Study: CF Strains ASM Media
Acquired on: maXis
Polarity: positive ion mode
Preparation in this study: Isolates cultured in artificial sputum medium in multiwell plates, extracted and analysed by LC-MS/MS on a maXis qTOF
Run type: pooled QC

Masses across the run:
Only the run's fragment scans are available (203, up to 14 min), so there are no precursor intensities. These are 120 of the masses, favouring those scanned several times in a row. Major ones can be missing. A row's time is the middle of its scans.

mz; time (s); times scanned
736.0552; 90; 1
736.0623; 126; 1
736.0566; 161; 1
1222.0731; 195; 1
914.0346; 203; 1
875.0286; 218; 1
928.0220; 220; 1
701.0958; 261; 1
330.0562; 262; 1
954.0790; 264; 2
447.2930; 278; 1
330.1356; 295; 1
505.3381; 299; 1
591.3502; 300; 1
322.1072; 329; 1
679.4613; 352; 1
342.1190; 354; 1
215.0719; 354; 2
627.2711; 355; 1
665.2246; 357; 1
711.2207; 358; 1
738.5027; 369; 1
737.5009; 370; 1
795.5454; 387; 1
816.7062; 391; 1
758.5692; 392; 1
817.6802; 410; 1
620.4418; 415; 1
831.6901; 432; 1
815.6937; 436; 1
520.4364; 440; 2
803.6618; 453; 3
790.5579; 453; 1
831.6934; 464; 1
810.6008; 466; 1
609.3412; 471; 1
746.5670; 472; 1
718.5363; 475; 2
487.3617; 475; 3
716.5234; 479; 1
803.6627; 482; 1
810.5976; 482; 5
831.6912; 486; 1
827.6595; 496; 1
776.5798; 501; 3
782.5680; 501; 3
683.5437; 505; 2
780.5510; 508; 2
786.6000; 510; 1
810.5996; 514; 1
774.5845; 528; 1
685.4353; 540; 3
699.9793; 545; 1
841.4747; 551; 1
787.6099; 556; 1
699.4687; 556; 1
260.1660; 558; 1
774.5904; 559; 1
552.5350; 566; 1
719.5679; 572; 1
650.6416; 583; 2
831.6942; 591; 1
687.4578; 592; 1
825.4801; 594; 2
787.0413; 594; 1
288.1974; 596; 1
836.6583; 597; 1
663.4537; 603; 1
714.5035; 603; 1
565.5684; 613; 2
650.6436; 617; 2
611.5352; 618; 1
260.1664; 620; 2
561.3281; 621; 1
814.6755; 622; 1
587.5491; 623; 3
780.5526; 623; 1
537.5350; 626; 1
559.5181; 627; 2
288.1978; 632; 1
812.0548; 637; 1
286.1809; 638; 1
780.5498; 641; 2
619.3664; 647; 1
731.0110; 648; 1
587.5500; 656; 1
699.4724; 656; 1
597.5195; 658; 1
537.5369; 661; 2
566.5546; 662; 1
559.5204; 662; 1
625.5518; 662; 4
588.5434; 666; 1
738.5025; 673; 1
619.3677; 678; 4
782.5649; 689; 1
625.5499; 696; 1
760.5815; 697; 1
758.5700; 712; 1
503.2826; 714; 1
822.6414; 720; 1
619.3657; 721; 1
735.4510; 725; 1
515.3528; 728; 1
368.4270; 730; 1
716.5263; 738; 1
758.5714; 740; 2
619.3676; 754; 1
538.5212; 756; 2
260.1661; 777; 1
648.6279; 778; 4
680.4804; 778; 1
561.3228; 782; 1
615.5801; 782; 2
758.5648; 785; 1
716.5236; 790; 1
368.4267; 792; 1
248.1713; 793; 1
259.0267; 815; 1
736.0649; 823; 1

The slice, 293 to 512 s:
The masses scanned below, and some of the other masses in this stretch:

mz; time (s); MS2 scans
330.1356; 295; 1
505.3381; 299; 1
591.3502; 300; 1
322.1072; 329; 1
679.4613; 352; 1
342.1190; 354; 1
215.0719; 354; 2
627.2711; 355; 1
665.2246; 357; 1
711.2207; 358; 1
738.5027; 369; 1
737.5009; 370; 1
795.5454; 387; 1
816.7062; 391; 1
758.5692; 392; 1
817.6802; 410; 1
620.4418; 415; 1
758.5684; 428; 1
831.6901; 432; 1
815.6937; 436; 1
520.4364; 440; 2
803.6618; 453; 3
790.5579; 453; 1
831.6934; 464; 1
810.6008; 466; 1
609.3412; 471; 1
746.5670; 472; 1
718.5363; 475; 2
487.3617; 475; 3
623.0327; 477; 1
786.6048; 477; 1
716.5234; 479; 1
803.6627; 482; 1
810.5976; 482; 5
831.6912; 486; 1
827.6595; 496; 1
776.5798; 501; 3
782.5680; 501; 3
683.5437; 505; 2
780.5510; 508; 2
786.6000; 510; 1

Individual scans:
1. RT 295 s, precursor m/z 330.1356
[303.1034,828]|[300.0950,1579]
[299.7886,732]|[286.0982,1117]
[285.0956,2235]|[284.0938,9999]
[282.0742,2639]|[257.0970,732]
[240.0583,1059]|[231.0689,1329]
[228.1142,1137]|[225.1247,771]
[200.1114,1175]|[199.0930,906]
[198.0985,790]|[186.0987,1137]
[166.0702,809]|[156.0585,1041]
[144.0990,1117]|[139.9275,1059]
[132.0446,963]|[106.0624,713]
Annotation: Ion C18H20NO5+, likely [M+H]+ of C18H19NO5; structure open. A better scan would help confirm this.
Peaks:
m/z 132.0446 C8H6NO+
m/z 166.0702 C5H12NO5+
m/z 282.0742 C16H12NO4+
m/z 284.0938 C16H14NO4+ (loss of C2H6O)

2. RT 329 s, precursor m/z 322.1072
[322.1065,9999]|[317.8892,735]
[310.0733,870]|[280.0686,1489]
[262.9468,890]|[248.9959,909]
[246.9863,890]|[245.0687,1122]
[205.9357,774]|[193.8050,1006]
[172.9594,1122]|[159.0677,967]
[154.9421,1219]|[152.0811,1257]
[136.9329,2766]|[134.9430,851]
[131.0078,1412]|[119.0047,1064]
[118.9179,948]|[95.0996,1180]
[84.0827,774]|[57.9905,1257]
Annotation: The ion is C17H17NNaO4+. Another ion of the same compound would help confirm this.

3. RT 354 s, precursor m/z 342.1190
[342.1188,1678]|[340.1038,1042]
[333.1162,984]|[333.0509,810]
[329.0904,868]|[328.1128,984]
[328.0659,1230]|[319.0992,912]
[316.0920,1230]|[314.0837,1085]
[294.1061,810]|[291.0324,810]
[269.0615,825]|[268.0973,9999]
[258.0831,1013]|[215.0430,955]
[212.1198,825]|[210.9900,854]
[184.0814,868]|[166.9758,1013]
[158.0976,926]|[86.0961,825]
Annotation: Small ions: 158.0976 C11H12N+, 86.0961 C5H12N+.

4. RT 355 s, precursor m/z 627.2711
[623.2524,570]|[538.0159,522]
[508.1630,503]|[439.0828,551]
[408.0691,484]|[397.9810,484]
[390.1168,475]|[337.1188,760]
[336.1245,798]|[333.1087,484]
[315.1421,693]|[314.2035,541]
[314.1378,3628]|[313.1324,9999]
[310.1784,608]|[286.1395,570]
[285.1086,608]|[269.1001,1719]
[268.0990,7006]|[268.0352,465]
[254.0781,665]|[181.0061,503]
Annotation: Ion formula probably C36H39N2O8+.
Peaks:
m/z 285.1086 C12H17N2O6+
m/z 310.1784 C20H24NO2+
m/z 313.1324 C21H17N2O+
m/z 333.1087 C16H17N2O6+
m/z 336.1245 C20H18NO4+
m/z 337.1188 C19H17N2O4+
m/z 390.1168 C19H20NO8+
m/z 408.0691 C21H14NO8+
m/z 439.0828 C26H15O7+
Chance of each structure for C36H38N2O8 [M+H]+:
CCOC(=O)C(C1=NCCCCC1)=C(O)c1ccccc1C(=O)N1CCCCC=C1C(C(=O)OCC)=C1OC(=O)c2ccccc21: 0.13
CCOC(=O)C(C1=CCCCCN1C(=O)c1ccccc1C(=O)C(C(=O)OCC)C1=NCCCCC1)=C1OC(=O)c2ccccc21: 0.07
other: 0.80

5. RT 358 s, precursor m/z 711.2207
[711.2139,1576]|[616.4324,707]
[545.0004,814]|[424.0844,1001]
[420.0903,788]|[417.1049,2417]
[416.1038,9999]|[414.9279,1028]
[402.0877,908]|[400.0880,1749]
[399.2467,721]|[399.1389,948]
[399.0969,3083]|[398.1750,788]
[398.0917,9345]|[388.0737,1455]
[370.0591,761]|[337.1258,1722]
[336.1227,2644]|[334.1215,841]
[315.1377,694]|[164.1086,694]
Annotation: Candidate ion formulas, none certain: C26H39N4O19+ 0.15.

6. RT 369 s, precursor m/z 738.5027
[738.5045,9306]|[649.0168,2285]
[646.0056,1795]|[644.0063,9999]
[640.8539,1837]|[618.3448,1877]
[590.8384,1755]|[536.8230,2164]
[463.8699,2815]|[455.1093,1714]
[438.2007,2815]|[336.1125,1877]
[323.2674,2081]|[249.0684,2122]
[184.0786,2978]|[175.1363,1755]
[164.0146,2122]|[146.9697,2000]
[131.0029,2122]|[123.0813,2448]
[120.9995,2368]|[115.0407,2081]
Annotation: Ion formula probably C41H73NO8P+. A better scan would help confirm this.

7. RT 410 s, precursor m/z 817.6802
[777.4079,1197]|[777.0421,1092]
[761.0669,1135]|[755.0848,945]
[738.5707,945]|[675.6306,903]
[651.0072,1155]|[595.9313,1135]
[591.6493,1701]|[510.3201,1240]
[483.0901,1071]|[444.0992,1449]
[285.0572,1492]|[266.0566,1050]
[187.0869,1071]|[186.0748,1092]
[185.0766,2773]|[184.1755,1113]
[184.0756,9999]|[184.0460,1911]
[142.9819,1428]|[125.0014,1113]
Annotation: Probably PC O-38:2, C46H90NO7P, as [M+NH4]+.

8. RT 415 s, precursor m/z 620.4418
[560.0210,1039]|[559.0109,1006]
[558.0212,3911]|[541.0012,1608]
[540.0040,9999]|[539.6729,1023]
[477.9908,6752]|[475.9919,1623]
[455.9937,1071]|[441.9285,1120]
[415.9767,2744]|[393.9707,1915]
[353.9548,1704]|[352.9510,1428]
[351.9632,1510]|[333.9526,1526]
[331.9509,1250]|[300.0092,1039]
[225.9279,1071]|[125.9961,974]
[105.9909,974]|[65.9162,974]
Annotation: Ion formula probably C32H62NO10+. A better scan would help confirm this. Some main peaks are unassigned, so the spectrum may be mixed.

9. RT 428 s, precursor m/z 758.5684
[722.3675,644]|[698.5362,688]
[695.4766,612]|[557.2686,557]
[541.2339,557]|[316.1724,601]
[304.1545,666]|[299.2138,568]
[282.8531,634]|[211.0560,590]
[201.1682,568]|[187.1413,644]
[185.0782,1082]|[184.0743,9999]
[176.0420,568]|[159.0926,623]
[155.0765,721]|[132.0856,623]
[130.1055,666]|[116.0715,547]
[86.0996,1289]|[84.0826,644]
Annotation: Fragments are those of a phosphatidylcholine. Mass fits PC 34:2, C42H80NO8P, as [M+H]+. Sum composition; the individual chains are not resolved.
Peaks:
m/z 116.0715 C5H10NO2+
m/z 316.1724 C22H22NO+

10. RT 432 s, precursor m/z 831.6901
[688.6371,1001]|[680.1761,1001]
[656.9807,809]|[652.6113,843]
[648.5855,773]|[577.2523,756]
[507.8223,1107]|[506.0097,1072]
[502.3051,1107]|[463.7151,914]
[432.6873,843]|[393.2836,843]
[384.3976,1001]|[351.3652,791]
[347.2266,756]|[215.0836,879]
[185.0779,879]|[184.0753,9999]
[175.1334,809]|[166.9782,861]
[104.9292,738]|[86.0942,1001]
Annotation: Ion formula probably C47H96N2O7P+. A better scan would help confirm this.
Peaks:
m/z 175.1334 C9H19O3+
m/z 184.0753 C12H10NO+
m/z 215.0836 C10H16O3P+
m/z 351.3652 C24H47O+
m/z 688.6371 C41H87NO4P+

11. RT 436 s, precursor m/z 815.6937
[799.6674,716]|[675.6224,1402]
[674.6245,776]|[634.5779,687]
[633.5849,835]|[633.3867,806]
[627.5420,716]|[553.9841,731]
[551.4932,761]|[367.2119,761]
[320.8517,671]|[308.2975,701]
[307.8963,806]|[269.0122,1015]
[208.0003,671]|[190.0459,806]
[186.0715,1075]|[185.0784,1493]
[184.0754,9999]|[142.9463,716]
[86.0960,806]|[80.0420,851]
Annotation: A weak lead: SM 42:1;O2, C47H95N2O6P, [M+H]+. A better scan would help confirm this.
Peaks:
m/z 86.0960 C5H12N+
m/z 184.0754 C12H10NO+
m/z 190.0459 C3H13NO6P+
m/z 208.0003 C5H7NO6P+
m/z 308.2975 C20H38NO+
m/z 799.6674 C46H92N2O6P+ (loss of CH4)

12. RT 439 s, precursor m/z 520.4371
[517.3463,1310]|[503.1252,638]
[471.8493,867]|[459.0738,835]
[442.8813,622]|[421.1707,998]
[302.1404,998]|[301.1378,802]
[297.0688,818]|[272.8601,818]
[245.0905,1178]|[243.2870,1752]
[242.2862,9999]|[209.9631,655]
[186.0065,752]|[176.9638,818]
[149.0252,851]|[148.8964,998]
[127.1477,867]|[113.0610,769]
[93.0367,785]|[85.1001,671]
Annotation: Ion formula probably C32H58NO4+.
Peaks:
m/z 85.1001 C6H13+
m/z 113.0610 C6H9O2+
m/z 127.1477 C9H19+
m/z 242.2862 C16H36N+

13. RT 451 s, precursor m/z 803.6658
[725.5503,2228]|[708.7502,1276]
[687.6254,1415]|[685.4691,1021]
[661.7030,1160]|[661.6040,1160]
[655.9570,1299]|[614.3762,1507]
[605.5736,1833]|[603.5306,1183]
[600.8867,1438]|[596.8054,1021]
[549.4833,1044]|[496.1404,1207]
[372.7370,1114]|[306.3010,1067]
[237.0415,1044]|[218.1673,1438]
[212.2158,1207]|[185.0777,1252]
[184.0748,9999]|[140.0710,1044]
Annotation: The ion is C45H92N2O7P+. A better scan would help confirm this.

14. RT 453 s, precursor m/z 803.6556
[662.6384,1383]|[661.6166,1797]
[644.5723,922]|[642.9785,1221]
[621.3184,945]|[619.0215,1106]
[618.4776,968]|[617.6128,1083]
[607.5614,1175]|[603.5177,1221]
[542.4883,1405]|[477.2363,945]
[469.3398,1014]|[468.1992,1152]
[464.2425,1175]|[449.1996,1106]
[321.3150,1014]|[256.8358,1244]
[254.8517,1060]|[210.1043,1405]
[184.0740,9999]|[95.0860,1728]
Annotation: Neutral losses: C2H8NO4P to 662.6384. Small ions: 95.0860 C7H11+.

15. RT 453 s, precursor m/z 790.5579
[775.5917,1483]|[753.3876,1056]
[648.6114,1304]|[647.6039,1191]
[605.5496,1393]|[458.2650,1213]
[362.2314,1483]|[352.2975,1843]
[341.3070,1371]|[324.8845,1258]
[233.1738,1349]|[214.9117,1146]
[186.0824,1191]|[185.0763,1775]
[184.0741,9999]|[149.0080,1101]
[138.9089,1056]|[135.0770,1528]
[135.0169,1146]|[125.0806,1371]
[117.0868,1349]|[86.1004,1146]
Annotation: Ion formula probably C42H81NO10P+. Class: Glycerophospholipids.
Peaks:
m/z 149.0080 C4H5O6+
m/z 184.0741 C5H15NO4P+
m/z 233.1738 C12H25O4+
m/z 341.3070 C21H41O3+
m/z 362.2314 C21H32NO4+
m/z 458.2650 C23H41NO6P+
m/z 605.5496 C39H73O4+

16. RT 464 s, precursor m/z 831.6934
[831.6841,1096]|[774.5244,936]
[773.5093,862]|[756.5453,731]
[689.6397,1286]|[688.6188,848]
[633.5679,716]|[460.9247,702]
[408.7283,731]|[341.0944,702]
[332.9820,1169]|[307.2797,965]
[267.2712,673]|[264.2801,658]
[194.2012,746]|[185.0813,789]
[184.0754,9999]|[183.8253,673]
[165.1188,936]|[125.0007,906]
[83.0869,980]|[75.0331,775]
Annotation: Ion C47H96N2O7P+, likely [M+NH4]+ of C47H92NO7P; structure open.
Peaks:
m/z 83.0869 C6H11+
m/z 125.0007 C2H6O4P+
m/z 184.0754 C12H10NO+

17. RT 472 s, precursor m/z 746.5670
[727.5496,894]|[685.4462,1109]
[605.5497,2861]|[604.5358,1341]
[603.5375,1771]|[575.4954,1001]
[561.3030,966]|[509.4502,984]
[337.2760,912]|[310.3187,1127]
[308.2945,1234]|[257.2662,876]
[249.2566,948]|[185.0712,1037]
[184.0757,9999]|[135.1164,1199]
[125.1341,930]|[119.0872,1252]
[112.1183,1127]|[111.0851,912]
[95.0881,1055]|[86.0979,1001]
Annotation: Ion formula probably C41H81NO8P+. Class: Glycerophospholipids.
Peaks:
m/z 135.1164 C10H15+
m/z 184.0757 C12H10NO+
m/z 249.2566 C18H33+
m/z 308.2945 C20H38NO+
m/z 603.5375 C39H71O4+
m/z 605.5497 C39H73O4+

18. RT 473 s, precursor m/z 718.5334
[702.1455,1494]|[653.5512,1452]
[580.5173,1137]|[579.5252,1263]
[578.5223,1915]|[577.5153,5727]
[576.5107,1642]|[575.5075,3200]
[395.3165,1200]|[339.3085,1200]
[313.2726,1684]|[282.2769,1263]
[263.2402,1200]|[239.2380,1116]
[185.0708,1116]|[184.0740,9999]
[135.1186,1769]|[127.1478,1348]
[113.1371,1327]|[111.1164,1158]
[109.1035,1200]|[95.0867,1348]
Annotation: Ion formula probably C39H77NO8P+. Class: Glycerophospholipids.
Peaks:
m/z 95.0867 C7H11+
m/z 111.1164 C8H15+
m/z 127.1478 C9H19+
m/z 184.0740 C5H15NO4P+
m/z 239.2380 C16H31O+
m/z 282.2769 C18H36NO+
m/z 313.2726 C19H37O3+
m/z 395.3165 C24H43O4+
m/z 575.5075 C37H67O4+
m/z 576.5107 C33H71NO4P+
m/z 577.5153 C37H69O4+

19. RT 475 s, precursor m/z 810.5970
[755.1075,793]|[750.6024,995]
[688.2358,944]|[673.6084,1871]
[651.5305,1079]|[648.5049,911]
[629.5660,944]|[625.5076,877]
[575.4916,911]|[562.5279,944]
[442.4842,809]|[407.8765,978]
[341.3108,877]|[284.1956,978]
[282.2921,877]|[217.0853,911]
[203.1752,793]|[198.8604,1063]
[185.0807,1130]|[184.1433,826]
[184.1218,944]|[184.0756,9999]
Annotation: Probably PC 38:4, C46H84NO8P, as [M+H]+.
Peaks:
m/z 184.0756 C12H10NO+
m/z 562.5279 C33H73NO3P+

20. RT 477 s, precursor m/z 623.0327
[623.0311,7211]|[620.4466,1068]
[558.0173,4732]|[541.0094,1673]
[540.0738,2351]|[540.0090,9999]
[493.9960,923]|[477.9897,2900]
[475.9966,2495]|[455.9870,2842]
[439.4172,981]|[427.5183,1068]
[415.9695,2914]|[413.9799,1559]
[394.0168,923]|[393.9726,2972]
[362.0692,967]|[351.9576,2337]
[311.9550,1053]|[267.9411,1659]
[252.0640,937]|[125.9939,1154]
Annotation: No confident match or formula.

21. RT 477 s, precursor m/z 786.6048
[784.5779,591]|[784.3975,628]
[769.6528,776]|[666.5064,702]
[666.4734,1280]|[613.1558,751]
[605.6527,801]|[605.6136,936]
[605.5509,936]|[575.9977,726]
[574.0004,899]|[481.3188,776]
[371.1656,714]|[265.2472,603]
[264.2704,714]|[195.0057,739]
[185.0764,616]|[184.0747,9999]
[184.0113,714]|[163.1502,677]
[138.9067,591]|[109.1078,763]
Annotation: PC 36:2, C44H84NO8P, [M+H]+; phosphatidylcholine by its class-specific fragments.
Peaks:
m/z 195.0057 C5H8O6P+
m/z 264.2704 C18H34N+
m/z 605.5509 C39H73O4+
m/z 666.5064 C35H73NO8P+

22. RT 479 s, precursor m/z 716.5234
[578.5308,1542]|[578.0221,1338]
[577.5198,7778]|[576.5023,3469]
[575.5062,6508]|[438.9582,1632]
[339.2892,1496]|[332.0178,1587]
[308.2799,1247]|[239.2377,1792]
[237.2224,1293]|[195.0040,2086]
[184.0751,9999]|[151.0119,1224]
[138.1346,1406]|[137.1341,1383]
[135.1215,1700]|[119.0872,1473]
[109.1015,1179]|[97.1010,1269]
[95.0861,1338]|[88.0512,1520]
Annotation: The ion is C39H75NO8P+. Class: Glycerophospholipids.
Peaks:
m/z 95.0861 C7H11+
m/z 97.1010 C7H13+
m/z 109.1015 C8H13+
m/z 184.0751 C12H10NO+
m/z 195.0040 C5H8O6P+
m/z 237.2224 C16H29O+
m/z 239.2377 C16H31O+
m/z 339.2892 C21H39O3+
m/z 575.5062 C37H67O4+
m/z 577.5198 C37H69O4+

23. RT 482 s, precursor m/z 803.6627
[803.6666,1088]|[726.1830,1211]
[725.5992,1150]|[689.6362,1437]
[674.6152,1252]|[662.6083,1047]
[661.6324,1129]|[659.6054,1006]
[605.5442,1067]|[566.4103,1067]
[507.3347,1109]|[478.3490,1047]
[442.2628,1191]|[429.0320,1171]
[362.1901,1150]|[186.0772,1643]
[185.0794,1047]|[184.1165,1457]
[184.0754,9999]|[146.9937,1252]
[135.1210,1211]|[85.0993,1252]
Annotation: Probably SM 40:1;O3, C45H91N2O7P, as [M+H]+.
Peaks:
m/z 184.0754 C12H10NO+
m/z 661.6324 C39H86N2O3P+
m/z 662.6083 C42H80NO4+
m/z 803.6666 C45H92N2O7P+ (precursor)

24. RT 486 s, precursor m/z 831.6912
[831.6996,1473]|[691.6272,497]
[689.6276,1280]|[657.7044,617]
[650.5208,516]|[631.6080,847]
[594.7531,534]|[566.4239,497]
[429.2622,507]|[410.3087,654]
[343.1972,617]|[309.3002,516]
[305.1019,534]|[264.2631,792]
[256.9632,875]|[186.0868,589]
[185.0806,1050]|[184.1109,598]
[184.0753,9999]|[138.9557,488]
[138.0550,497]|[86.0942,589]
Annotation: Ion formula probably C47H96N2O7P+.
Peaks:
m/z 138.0550 C7H8NO2+
m/z 184.0753 C12H10NO+
m/z 343.1972 C13H32N2O6P+
m/z 631.6080 C42H79O3+
m/z 657.7044 C45H89N2+
m/z 831.6996 C47H96N2O7P+ (precursor)

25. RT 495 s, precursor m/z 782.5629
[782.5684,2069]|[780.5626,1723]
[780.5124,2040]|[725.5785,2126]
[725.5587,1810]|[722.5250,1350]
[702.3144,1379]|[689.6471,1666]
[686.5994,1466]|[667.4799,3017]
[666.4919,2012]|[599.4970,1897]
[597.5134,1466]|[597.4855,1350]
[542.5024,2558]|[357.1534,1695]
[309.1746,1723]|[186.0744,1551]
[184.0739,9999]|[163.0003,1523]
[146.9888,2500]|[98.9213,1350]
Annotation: Ion formula probably C44H81NO8P+. A better scan would help confirm this.

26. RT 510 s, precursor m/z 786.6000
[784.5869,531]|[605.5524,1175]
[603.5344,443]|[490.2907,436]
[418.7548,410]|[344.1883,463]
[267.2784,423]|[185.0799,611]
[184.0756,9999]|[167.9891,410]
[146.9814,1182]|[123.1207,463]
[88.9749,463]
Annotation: The ion is C44H85NO8P+. Class: Glycerophospholipids.
Peaks:
m/z 184.0756 C12H10NO+
m/z 344.1883 C20H26NO4+
m/z 490.2907 C24H45NO7P+
m/z 603.5344 C39H71O4+
m/z 605.5524 C39H73O4+

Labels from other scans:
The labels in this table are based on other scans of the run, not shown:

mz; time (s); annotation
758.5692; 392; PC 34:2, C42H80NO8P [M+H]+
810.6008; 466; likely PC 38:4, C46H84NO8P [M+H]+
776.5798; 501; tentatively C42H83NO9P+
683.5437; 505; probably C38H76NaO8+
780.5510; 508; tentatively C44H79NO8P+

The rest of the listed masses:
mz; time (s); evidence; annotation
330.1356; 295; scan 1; probably C18H19NO5 [M+H]+
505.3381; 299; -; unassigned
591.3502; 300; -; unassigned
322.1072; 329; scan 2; probably C17H17NNaO4+
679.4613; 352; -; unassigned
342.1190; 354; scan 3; unassigned
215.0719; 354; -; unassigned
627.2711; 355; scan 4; tentatively C36H39N2O8+
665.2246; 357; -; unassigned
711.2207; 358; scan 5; unassigned
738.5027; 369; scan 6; tentatively C41H73NO8P+
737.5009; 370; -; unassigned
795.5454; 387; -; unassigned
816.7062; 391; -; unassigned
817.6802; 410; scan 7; likely PC O-38:2, C46H90NO7P [M+NH4]+
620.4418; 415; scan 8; tentatively C32H62NO10+ (the spectrum may be mixed)
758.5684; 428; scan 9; PC 34:2, C42H80NO8P [M+H]+
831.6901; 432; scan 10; tentatively C47H96N2O7P+
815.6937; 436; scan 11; tentatively SM 42:1;O2, C47H95N2O6P [M+H]+
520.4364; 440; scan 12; tentatively C32H58NO4+
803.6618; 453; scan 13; probably C45H92N2O7P+
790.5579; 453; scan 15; tentatively C42H81NO10P+
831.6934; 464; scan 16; probably C47H92NO7P [M+NH4]+
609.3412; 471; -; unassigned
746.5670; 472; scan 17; tentatively C41H81NO8P+
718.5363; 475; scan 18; tentatively C39H77NO8P+
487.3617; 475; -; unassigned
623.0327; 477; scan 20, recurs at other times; unassigned (perhaps background, or a peak's tail)
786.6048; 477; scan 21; PC 36:2, C44H84NO8P [M+H]+
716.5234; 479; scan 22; C39H75NO8P+
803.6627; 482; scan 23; likely SM 40:1;O3, C45H91N2O7P [M+H]+
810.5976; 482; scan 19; likely PC 38:4, C46H84NO8P [M+H]+
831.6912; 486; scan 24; tentatively C47H96N2O7P+
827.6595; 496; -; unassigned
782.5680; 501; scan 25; tentatively C44H81NO8P+
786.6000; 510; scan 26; C44H85NO8P+